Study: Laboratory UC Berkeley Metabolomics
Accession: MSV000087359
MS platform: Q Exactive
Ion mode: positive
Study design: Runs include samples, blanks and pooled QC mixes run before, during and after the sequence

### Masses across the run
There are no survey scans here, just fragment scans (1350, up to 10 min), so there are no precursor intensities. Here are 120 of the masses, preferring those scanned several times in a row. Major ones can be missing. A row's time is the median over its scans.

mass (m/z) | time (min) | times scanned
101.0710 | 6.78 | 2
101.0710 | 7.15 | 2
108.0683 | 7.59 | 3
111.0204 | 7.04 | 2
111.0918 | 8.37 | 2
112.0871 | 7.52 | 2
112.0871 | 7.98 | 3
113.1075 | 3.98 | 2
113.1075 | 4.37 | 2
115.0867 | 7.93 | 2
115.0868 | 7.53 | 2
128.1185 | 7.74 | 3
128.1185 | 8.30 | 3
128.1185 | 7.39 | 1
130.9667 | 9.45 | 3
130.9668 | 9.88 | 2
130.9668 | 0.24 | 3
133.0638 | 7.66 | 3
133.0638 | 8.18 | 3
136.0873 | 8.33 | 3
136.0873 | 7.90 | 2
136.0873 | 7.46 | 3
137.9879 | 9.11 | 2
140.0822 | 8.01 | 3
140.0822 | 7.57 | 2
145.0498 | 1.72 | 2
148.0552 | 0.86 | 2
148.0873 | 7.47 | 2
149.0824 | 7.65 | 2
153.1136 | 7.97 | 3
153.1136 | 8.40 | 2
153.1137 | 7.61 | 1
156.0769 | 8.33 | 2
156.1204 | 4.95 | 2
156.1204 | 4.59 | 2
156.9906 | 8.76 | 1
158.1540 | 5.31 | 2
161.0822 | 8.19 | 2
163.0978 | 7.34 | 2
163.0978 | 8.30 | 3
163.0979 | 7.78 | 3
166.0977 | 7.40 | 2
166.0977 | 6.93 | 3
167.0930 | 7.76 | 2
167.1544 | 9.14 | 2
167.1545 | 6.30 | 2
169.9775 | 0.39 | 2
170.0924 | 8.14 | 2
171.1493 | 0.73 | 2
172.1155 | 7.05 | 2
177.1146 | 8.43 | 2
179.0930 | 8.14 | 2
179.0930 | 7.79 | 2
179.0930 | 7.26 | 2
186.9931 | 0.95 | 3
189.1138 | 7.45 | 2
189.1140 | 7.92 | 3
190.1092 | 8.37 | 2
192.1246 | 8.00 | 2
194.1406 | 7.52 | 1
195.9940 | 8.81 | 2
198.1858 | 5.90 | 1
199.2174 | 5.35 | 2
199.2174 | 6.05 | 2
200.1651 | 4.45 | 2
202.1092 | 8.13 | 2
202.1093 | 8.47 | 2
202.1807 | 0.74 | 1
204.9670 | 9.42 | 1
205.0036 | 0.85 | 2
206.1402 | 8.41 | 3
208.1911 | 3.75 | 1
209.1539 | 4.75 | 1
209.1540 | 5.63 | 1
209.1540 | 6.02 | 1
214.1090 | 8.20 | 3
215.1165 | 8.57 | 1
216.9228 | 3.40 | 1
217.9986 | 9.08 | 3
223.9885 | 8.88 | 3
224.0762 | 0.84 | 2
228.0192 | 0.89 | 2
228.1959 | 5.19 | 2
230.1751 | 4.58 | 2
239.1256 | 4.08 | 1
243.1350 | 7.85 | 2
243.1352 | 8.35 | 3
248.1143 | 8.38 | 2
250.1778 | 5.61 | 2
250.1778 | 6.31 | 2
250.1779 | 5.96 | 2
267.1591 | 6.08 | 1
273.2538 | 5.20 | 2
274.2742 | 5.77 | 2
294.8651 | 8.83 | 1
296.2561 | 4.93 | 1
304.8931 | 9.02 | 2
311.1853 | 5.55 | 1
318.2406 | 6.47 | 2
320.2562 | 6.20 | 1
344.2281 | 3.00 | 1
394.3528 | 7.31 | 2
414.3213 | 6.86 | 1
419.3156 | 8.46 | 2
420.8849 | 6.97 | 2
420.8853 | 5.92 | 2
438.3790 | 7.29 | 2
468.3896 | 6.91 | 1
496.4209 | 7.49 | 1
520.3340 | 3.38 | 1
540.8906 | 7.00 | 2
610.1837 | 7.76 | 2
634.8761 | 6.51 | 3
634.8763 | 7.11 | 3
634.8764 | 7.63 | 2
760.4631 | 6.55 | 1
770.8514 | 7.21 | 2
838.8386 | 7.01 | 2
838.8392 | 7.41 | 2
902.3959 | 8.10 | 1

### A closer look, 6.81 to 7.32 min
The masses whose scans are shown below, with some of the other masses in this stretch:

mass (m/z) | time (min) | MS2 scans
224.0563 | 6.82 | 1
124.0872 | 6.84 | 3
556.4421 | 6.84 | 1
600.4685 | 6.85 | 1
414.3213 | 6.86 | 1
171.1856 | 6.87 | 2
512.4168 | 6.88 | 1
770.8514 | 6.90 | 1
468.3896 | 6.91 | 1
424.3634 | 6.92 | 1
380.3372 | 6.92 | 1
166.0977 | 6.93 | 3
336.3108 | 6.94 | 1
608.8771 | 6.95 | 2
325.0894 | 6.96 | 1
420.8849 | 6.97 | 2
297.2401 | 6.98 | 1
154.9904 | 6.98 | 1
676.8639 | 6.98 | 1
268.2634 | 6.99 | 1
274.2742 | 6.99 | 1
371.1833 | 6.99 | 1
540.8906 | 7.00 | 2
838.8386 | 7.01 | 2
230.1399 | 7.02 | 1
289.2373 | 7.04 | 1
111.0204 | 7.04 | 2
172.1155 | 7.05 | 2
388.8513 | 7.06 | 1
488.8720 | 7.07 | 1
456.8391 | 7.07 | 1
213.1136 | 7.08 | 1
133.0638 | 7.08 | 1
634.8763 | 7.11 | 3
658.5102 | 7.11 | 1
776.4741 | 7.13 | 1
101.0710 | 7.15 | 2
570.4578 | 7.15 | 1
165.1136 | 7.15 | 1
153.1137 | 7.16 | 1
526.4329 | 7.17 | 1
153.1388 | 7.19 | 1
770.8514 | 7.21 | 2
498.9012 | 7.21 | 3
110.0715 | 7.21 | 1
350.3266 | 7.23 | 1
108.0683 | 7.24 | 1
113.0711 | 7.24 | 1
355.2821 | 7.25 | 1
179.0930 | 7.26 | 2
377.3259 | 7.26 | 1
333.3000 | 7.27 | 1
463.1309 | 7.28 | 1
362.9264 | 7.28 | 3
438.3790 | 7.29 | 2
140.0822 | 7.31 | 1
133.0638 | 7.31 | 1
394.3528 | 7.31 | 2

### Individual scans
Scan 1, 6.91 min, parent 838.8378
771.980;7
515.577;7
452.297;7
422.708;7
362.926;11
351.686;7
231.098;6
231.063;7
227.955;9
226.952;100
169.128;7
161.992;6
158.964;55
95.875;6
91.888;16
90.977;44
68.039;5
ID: Likely salt cluster ion. A better scan would help confirm this.

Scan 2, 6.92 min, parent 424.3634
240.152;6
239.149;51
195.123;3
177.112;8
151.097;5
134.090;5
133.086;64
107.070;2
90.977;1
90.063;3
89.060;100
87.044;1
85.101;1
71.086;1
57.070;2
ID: Likely Laureth-5, CCCCCCCCCCCCOCCOCCOCCOCCOCCO or a close isomer (C22H46O6, [M+NH4]+). Class: Organooxygen compounds.
Possible structures for C22H46O6 [M+NH4]+ (probability): Laureth-5, CCCCCCCCCCCCOCCOCCOCCOCCOCCO (49%); CCCCCCCCCCC(C)OCCOCCOCCOCCOCCO (17%); CCCCCCCCCC(CC)OCCOCCOCCOCCOCCO (9%); CCCCCCCC(CCCC)OCCOCCOCCOCCOCCO (4%); not listed (21%)
Peaks: 151.097 C6H15O4+; 239.149 C10H23O6+ loss of C12H27N

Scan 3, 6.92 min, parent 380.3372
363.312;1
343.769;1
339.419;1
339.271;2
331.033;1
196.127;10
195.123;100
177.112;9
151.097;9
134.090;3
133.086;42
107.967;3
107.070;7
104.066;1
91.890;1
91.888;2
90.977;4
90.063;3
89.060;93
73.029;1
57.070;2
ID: Tentatively 3,6,9,12-Tetraoxatetracosan-1-ol, CCCCCCCCCCCCOCCOCCOCCOCCO or a related isomer (C20H42O5, [M+NH4]+).
Peaks: 107.070 C4H11O3+; 151.097 C6H15O4+; 195.123 C8H19O5+ loss of C12H27N

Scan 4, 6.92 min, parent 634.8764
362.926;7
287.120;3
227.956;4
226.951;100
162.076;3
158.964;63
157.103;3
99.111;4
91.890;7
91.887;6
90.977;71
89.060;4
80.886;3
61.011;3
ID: Likely salt cluster ion.

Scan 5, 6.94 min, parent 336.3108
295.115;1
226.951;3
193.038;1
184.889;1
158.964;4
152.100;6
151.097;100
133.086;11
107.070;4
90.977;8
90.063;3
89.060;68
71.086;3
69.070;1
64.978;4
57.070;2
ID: Likely Triethylene Glycol Monododecyl Ether, CCCCCCCCCCCCOCCOCCOCCO or a close isomer (C18H38O4, [M+NH4]+). Class: Organooxygen compounds.
Peaks: 107.070 C4H11O3+; 151.097 C6H15O4+ loss of C12H27N

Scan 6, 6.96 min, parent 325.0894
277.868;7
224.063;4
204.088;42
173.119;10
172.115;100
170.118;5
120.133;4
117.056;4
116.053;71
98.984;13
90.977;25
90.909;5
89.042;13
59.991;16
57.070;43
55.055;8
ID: Low-mass fragments fit 57.070 C4H9+, 55.055 C4H7+. Candidate ion formulas, none certain: C11H21N2O5S2+, score 0.13.

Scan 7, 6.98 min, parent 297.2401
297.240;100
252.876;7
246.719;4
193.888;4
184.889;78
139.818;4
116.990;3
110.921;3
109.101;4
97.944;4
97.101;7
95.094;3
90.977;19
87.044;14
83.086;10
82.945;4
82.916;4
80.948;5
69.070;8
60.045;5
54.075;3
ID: The ion is C16H34NaO3+. This ion alone may not settle the call.

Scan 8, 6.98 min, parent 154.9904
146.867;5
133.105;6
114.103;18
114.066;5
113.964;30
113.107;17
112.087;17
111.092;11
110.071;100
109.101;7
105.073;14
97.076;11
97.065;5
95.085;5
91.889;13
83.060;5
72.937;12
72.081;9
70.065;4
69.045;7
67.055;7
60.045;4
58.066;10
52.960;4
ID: Probably not a sample metabolite as such: iron adduct ion, FeC4H7N2O+. A better scan would help confirm this.

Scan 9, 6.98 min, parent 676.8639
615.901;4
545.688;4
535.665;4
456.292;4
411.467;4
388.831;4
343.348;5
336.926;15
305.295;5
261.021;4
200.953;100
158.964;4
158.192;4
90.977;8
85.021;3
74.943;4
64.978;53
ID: Likely inorganic or metal-containing ion.

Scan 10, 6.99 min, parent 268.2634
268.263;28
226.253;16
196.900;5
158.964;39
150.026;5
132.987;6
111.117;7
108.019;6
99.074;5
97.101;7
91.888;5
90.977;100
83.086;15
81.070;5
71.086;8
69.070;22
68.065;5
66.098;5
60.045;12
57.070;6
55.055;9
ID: Tentative composition C17H34NO+. Some main peaks are unassigned, so the spectrum may be mixed.

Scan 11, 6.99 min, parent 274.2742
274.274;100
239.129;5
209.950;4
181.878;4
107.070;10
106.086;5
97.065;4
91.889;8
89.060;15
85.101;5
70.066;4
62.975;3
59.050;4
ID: Likely formula C16H35NO2 ([M+H]+, ion C16H36NO2+).
Possible structures (probability): Palmitic acid, CCCCCCCCCCCCCCCC(=O)O as [M+NH4]+ (19%); Dodecyl butyrate, CCCCCCCCCCCCOC(=O)CCC as [M+NH4]+ (6%); 2-[2-(dihexylamino)ethoxy]ethanol, CCCCCCN(CCCCCC)CCOCCO as [M+H]+ (4%); not listed (71%)
Peaks: 59.050 C3H7O+; 70.066 C4H8N+; 85.101 C6H13+ loss of C10H23NO2; 97.065 C6H9O+; 106.086 C4H12NO2+ loss of C12H24; 274.274 C16H36NO2+ precursor

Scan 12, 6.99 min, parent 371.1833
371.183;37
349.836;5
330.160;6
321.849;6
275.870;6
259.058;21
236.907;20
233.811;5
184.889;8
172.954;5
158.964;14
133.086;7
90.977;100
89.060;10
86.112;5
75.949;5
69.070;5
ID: The ion is C20H28NaO5+. This ion alone may not settle the call. Some main peaks are unassigned, so the spectrum may be mixed.

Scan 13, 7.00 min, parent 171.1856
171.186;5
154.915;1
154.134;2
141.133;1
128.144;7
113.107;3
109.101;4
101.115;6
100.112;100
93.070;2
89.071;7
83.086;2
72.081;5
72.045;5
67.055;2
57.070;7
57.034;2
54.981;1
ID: Likely formula C10H22N2 ([M+H]+, ion C10H23N2+).
Peaks: 57.070 C4H9+ loss of C6H14N2; 72.081 C4H10N+ loss of C6H13N; 100.112 C6H14N+ loss of C4H9N; 128.144 C8H18N+ loss of C2H5N; 171.186 C10H23N2+ precursor

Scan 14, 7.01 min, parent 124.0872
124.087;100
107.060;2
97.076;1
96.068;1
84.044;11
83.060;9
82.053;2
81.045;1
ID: The ion is C6H10N3+.
Peaks: 81.045 C4H5N2+ loss of C2H5N; 83.060 C4H7N2+ loss of C2H3N; 97.076 C5H9N2+ loss of HCN; 107.060 C6H7N2+ loss of NH3; 124.087 C6H10N3+ precursor

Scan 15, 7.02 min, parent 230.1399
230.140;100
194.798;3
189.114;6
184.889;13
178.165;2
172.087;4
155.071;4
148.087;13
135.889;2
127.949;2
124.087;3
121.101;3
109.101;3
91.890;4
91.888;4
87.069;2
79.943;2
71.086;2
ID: Tentative composition C12H16N5+. A better scan would help confirm this.

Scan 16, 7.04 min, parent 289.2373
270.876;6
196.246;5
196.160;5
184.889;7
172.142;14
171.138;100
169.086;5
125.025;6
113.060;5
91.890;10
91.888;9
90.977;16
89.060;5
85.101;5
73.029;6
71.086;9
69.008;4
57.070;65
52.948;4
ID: Tentative composition C16H33O4+. This spectrum alone may not be enough to confirm it.
Peaks: 57.070 C4H9+; 71.086 C5H11+; 73.029 C3H5O2+; 85.101 C6H13+; 113.060 C6H9O2+; 171.138 C10H19O2+ loss of C6H14O2

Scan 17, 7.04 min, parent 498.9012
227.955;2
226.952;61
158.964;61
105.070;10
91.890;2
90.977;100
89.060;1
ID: Likely salt cluster ion.

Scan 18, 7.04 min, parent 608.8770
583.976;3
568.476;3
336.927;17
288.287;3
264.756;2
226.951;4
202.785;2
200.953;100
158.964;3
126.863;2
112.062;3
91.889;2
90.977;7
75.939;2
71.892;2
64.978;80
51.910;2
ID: Likely inorganic or metal-containing ion.

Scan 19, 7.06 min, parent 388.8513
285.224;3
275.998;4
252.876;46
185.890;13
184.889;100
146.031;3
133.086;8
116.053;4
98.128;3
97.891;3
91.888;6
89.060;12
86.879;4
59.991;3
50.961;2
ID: Likely inorganic or metal-containing ion.

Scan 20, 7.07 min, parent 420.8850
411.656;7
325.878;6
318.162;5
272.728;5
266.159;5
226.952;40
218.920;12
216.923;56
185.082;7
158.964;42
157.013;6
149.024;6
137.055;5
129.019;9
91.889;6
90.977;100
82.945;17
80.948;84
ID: Likely inorganic or metal-containing ion.

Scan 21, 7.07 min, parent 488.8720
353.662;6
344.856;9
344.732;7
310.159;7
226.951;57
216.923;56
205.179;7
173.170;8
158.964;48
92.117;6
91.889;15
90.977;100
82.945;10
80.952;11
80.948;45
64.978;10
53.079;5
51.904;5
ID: Likely inorganic or metal-containing ion.

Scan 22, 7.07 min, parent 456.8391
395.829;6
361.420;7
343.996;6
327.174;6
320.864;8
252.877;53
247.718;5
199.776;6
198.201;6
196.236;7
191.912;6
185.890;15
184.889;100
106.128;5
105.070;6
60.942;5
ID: Likely inorganic or metal-containing ion.

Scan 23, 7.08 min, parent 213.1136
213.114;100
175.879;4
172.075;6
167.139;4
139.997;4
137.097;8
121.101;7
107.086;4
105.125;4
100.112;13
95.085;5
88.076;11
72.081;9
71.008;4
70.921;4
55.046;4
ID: Tentative composition C12H13N4+. This ion alone may not settle the call.

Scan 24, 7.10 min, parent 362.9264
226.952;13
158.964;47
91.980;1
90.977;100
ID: Likely salt cluster ion.

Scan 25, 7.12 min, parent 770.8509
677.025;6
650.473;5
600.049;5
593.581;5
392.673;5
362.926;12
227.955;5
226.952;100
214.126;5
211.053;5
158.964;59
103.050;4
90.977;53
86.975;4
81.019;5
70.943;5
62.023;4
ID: Likely salt cluster ion. A better scan would help confirm this.

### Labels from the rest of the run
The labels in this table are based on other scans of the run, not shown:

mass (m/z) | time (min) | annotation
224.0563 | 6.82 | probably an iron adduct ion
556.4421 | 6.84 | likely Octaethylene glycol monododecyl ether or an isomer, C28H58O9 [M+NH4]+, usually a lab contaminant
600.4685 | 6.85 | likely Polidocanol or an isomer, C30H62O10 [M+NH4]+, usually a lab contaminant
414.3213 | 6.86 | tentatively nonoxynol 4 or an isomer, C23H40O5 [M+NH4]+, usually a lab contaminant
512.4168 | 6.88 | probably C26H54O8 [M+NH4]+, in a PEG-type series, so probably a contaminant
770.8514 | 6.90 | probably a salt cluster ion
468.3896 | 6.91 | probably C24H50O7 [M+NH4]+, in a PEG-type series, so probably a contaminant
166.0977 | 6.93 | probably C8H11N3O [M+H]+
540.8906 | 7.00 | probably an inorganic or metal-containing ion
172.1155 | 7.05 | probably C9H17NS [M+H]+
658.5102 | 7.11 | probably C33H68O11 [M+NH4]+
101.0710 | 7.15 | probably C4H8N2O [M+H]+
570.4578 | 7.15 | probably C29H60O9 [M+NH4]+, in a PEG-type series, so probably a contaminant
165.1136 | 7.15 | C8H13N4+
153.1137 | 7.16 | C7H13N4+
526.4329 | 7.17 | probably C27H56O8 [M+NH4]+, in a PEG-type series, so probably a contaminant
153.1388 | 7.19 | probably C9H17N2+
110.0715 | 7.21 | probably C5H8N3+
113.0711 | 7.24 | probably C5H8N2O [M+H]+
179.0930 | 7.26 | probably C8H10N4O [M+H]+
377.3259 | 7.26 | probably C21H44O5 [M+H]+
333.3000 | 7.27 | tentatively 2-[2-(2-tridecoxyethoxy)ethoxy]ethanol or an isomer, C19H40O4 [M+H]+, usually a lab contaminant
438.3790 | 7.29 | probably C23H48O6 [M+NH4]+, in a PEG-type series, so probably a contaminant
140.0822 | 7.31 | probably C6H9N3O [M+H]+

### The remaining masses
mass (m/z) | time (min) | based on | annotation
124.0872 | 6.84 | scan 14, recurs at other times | C6H10N3+ (perhaps background, or a peak's tail)
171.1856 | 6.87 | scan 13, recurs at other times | probably C10H22N2 [M+H]+ (perhaps background, or a peak's tail)
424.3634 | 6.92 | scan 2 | likely Laureth-5 or an isomer, C22H46O6 [M+NH4]+, usually a lab contaminant
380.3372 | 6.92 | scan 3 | tentatively 3,6,9,12-Tetraoxatetracosan-1-ol or an isomer, C20H42O5 [M+NH4]+, usually a lab contaminant
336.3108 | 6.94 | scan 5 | likely Triethylene Glycol Monododecyl Ether or an isomer, C18H38O4 [M+NH4]+, usually a lab contaminant
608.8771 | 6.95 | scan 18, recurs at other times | probably an inorganic or metal-containing ion (perhaps background, or a peak's tail)
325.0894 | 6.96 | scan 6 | no label
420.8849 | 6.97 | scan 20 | probably an inorganic or metal-containing ion
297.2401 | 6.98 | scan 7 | probably C16H34NaO3+
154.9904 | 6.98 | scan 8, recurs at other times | probably an iron adduct ion (perhaps background, or a peak's tail)
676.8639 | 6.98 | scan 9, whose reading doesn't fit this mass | no label
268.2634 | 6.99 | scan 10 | tentatively C17H34NO+ (the spectrum may be mixed)
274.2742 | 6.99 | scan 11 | probably C16H35NO2 [M+H]+
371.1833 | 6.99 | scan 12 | probably C20H28NaO5+ (the spectrum may be mixed)
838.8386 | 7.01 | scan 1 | probably a salt cluster ion
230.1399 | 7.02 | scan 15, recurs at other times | tentatively C12H16N5+ (perhaps background, or a peak's tail)
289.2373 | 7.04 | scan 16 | tentatively C16H33O4+
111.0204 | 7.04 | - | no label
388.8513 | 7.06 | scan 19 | probably an inorganic or metal-containing ion
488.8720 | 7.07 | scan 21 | probably an inorganic or metal-containing ion
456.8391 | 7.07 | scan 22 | probably an inorganic or metal-containing ion
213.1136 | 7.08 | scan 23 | tentatively C12H13N4+
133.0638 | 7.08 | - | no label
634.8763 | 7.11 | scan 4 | probably a salt cluster ion
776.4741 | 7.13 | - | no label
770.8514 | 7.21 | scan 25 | probably a salt cluster ion
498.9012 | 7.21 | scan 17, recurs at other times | probably a salt cluster ion (perhaps background, or a peak's tail)
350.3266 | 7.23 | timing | probably [M+NH4]+ of the molecule that gives 333.3000 (tentatively 2-[2-(2-tridecoxyethoxy)ethoxy]ethanol or an isomer), usually a lab contaminant
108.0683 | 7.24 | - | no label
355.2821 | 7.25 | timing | probably [M+Na]+ of the molecule that gives 333.3000 (tentatively 2-[2-(2-tridecoxyethoxy)ethoxy]ethanol or an isomer), usually a lab contaminant
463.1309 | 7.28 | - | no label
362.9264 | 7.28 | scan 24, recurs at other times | probably a salt cluster ion (perhaps background, or a peak's tail)
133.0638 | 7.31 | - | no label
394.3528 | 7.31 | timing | probably [M+NH4]+ of the molecule that gives 377.3259 (C21H44O5)

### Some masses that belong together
- At 7.26 min, 2 masses probably come from one molecule, C21H44O5: 377.3259 [M+H]+ and 394.3528 [M+NH4]+.
- At 7.27 min, 3 masses probably come from one molecule, tentatively 2-[2-(2-tridecoxyethoxy)ethoxy]ethanol or an isomer (C19H40O4), usually a lab contaminant: 333.3000 [M+H]+, 355.2821 [M+Na]+ and 350.3266 [M+NH4]+.